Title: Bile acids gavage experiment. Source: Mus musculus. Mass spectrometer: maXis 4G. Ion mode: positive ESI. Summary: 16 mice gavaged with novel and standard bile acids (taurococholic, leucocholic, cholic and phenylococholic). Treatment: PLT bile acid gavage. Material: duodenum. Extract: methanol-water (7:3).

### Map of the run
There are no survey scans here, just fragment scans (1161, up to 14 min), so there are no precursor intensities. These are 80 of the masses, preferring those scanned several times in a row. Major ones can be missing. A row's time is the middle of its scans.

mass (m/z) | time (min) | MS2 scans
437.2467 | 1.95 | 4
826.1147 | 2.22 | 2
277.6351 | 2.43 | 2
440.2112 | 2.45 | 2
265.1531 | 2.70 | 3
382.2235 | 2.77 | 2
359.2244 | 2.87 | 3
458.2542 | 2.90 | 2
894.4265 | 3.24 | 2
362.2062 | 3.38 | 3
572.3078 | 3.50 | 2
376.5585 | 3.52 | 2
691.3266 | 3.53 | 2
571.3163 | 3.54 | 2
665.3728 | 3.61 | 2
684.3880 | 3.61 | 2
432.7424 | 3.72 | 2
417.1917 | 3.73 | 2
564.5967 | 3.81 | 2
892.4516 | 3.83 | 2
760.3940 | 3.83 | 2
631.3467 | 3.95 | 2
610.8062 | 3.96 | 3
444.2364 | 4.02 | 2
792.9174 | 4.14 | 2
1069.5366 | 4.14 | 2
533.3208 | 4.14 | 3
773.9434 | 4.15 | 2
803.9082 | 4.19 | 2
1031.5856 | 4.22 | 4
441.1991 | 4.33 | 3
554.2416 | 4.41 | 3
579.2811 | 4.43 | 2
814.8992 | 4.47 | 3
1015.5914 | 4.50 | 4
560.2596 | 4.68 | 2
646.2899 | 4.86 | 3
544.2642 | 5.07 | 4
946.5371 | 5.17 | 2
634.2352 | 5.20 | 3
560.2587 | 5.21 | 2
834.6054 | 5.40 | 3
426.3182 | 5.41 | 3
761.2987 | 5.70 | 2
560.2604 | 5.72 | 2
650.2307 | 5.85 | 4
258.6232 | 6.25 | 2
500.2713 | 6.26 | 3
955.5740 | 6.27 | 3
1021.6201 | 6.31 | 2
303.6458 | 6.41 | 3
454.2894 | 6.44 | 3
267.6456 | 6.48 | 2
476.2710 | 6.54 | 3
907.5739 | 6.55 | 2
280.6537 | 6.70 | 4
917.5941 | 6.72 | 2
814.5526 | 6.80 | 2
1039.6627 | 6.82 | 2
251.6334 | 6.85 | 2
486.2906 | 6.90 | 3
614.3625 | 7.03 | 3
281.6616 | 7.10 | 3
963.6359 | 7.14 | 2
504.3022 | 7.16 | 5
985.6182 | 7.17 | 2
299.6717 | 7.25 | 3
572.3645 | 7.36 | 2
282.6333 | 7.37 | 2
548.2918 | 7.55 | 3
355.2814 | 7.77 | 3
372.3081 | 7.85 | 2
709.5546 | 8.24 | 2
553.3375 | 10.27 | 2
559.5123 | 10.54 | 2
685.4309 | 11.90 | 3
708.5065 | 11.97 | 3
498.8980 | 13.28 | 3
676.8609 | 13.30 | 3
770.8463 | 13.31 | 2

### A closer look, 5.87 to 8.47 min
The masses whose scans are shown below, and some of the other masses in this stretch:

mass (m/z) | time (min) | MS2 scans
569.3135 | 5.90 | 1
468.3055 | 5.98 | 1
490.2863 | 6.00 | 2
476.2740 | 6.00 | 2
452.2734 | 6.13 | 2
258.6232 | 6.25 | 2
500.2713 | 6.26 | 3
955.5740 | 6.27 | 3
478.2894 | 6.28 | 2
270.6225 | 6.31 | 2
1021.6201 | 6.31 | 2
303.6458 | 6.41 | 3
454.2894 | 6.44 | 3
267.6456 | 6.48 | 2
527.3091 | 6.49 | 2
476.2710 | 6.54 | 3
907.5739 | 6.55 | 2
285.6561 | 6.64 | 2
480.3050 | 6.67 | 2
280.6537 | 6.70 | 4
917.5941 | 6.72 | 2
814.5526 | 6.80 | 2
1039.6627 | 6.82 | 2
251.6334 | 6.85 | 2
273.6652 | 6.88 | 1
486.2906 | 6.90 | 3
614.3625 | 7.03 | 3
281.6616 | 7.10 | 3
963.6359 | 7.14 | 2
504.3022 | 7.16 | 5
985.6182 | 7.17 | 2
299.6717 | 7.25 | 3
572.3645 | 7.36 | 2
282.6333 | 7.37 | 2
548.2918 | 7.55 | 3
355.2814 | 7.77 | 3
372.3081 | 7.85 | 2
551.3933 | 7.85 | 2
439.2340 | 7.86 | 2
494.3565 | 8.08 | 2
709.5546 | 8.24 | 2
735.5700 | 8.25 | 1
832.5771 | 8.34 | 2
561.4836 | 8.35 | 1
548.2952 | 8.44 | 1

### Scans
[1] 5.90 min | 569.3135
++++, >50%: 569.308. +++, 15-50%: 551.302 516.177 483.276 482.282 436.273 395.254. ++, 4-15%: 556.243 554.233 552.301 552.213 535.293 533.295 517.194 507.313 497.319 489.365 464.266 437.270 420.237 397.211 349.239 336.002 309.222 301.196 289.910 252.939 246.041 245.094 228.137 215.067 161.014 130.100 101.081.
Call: Neutral losses: 2 H2O to 533.295. Tentative formulas, best first: C30H51O6P2+, score 0.18. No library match.

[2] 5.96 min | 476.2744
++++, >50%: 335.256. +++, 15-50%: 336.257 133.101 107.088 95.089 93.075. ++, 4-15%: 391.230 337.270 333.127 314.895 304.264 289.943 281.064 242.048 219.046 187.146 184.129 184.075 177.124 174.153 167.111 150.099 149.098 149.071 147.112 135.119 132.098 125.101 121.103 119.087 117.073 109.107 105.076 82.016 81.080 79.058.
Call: Ion formula probably C23H43NO7P+. (p = 0.81). Class: Glycerophospholipids.
Annotated peaks:
- 133.101 C10H13+
- 184.075 C12H10NO+
- 304.264 C20H34NO+
- 335.256 C21H35O3+

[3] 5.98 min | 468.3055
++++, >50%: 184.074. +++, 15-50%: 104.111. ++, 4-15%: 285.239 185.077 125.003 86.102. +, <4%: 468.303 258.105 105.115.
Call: LPC 14:0, C22H46NO7P, [M+H]+ (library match).
Annotated peaks:
- 184.074 C5H15NO4P+
- 468.303 C22H47NO7P+ (precursor)

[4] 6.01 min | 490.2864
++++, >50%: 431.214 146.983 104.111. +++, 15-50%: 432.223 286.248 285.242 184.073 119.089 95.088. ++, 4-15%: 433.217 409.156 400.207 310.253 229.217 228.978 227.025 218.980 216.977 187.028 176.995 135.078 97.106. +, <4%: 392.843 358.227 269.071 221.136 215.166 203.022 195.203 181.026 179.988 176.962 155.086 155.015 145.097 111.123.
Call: Comes out with scan 3, and together they fit one molecule, C22H46NO7P, as [M+H]+ there and [M+Na]+ here. So this ion is probably C22H46NNaO7P+.

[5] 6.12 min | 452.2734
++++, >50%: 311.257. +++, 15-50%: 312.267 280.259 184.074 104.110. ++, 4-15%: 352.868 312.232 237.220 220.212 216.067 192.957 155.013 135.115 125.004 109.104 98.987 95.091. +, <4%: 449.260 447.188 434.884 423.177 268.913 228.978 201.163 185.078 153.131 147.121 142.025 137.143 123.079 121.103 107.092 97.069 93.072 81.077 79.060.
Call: Composition C21H43NO7P+; not identified further. (p = 0.96). Class: Glycerophospholipids. This scan alone may not settle the call.
Annotated peaks:
- 184.074 C5H15NO4P+
- 311.257 C19H35O3+

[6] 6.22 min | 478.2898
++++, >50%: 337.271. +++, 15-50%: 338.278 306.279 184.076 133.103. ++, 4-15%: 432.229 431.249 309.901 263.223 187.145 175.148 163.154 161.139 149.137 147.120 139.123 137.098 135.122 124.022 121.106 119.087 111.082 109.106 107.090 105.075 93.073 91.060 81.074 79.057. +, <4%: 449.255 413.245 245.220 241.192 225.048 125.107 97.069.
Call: Composition C23H45NO7P+; not identified further.

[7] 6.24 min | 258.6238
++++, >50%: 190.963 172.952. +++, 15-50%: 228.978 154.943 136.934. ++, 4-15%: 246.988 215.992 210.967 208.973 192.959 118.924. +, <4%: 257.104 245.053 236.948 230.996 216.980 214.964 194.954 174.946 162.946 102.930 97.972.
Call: Reads as inorganic or metal-containing ion. (p = 0.80)

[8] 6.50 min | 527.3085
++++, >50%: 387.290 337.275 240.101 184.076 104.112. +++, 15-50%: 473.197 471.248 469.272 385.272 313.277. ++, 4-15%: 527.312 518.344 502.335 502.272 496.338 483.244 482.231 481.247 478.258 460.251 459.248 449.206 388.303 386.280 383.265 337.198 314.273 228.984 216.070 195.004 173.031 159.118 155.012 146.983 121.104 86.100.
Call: Neutral losses: C4H8 to 471.248, C5H8 to 459.248. No formula scored well. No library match.

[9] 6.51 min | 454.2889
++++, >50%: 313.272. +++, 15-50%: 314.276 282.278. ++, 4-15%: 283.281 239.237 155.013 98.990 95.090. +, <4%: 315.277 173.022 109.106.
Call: lysophosphatidylethanolamine; LPE 16:0; C21H44NO7P; [M+H]+.
Annotated peaks:
- 239.237 C16H31O+
- 282.278 C18H36NO+
- 313.272 C19H37O3+

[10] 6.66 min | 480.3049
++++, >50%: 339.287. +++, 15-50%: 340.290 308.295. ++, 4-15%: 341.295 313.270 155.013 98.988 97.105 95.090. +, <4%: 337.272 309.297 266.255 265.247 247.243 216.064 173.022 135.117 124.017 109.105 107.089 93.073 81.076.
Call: LPE 18:1, C23H46NO7P, [M+H]+; lysophosphatidylethanolamine by its class-specific fragments. Double-bond position and branching are not determined.
Annotated peaks:
- 308.295 C20H38NO+

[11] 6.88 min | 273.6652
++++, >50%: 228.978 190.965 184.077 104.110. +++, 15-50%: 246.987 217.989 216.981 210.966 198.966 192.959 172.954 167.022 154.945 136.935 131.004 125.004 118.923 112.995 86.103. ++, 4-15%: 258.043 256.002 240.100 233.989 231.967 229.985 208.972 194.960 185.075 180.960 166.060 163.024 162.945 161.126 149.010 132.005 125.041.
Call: Reads as inorganic or metal-containing ion. (p = 0.80)

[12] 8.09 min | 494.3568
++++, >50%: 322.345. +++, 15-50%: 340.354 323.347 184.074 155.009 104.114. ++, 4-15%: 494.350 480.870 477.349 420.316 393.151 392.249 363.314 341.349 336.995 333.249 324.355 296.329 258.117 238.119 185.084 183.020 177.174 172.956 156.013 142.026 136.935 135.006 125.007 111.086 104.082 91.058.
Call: Likely formula C25H52NO6P ([M+H]+, ion C25H53NO6P+).

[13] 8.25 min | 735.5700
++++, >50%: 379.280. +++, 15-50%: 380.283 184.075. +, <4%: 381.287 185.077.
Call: Ion formula probably C42H80NaO8+. This scan alone may not settle the call. (p = 0.79).
Annotated peaks:
- 379.280 C21H40NaO4+

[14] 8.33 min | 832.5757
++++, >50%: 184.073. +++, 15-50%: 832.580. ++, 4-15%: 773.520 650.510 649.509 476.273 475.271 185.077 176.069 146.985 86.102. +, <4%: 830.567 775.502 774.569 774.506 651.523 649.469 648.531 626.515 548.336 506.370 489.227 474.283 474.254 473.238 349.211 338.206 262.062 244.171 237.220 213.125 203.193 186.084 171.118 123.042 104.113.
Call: Probably PC 40:7, C48H82NO8P, as [M+H]+. (p = 0.76).
Annotated peaks:
- 146.985 C4H4O4P+
- 184.073 C5H15NO4P+
- 650.510 C35H73NO7P+
- 832.580 C48H83NO8P+ (precursor)

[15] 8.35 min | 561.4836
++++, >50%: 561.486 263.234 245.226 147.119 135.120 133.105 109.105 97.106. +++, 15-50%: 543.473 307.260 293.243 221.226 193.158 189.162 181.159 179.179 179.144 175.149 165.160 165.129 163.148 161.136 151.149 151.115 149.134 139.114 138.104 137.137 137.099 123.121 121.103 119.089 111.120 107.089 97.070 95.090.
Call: Composition C36H65O4+; not identified further. This scan alone may not settle the call. Some main peaks are unassigned, so the spectrum may be mixed.

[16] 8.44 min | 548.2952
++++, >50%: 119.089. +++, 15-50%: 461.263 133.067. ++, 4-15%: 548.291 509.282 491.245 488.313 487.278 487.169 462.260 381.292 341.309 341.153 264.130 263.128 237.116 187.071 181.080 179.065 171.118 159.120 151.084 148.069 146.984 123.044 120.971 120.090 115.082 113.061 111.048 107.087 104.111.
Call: Ion formula probably C24H48NNaO9P+. This scan alone may not settle the call. Some main peaks are unassigned, so the spectrum may be mixed.

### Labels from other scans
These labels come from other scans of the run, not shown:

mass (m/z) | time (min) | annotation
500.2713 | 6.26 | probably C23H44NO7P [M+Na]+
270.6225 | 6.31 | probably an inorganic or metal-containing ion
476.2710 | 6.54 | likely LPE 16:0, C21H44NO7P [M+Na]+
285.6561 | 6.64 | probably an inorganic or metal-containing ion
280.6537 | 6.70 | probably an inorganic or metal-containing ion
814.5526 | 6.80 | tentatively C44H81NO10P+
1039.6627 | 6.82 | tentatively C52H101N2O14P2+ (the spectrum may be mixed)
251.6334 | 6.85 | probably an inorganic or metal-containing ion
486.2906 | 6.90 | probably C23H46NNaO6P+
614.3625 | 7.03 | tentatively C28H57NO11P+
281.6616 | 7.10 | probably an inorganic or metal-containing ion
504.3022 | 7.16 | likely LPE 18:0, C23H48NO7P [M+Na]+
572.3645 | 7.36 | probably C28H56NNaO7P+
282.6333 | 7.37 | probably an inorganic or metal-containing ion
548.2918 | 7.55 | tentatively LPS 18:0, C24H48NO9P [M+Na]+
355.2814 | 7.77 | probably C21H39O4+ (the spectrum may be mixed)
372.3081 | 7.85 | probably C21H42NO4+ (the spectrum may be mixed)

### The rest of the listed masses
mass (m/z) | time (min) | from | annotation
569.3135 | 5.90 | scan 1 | unlabelled
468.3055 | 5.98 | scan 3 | putatively LPC 14:0, C22H46NO7P [M+H]+
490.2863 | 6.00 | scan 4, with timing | probably [M+Na]+ of the molecule that gives 468.3055 (putatively LPC 14:0)
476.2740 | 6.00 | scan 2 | tentatively C23H43NO7P+
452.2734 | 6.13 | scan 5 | probably C21H43NO7P+
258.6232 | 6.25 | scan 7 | probably an inorganic or metal-containing ion
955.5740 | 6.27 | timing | probably [2M+H]+ of the molecule that gives 500.2713 (C23H44NO7P)
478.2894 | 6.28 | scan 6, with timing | probably [M+H]+ of the molecule that gives 500.2713 (C23H44NO7P)
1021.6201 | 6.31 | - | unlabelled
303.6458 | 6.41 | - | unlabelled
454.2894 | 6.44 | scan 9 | LPE 16:0, C21H44NO7P [M+H]+
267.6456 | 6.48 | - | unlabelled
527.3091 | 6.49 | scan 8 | unlabelled
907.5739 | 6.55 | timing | probably [2M+H]+ of the molecule that gives 476.2710 (likely LPE 16:0)
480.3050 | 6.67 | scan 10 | LPE 18:1, C23H46NO7P [M+H]+
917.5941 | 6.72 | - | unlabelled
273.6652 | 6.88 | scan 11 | probably an inorganic or metal-containing ion
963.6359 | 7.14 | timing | probably [2M+H]+ of the molecule that gives 504.3022 (likely LPE 18:0)
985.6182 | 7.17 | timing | probably [2M+Na]+ of the molecule that gives 504.3022 (likely LPE 18:0)
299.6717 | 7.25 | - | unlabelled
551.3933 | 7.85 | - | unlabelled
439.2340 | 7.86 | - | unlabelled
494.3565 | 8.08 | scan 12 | probably C25H52NO6P [M+H]+
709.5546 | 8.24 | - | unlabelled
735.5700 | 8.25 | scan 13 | tentatively C42H80NaO8+
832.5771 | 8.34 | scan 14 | likely PC 40:7, C48H82NO8P [M+H]+
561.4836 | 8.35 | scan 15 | probably C36H65O4+ (the spectrum may be mixed)
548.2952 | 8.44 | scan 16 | tentatively C24H48NNaO9P+ (the spectrum may be mixed)

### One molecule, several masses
- At 5.98 min, 2 masses probably come from one molecule, putatively LPC 14:0 (C22H46NO7P): 468.3055 [M+H]+ and 490.2863 [M+Na]+.
- At 6.26 min, 3 masses probably come from one molecule, C23H44NO7P: 500.2713 [M+Na]+, 478.2894 [M+H]+ and 955.5740 [2M+H]+.
- At 6.54 min, 2 masses probably come from one molecule, likely LPE 16:0 (C21H44NO7P): 476.2710 [M+Na]+ and 907.5739 [2M+H]+.
- At 7.16 min, 3 masses probably come from one molecule, likely LPE 18:0 (C23H48NO7P): 504.3022 [M+Na]+, 963.6359 [2M+H]+ and 985.6182 [2M+Na]+.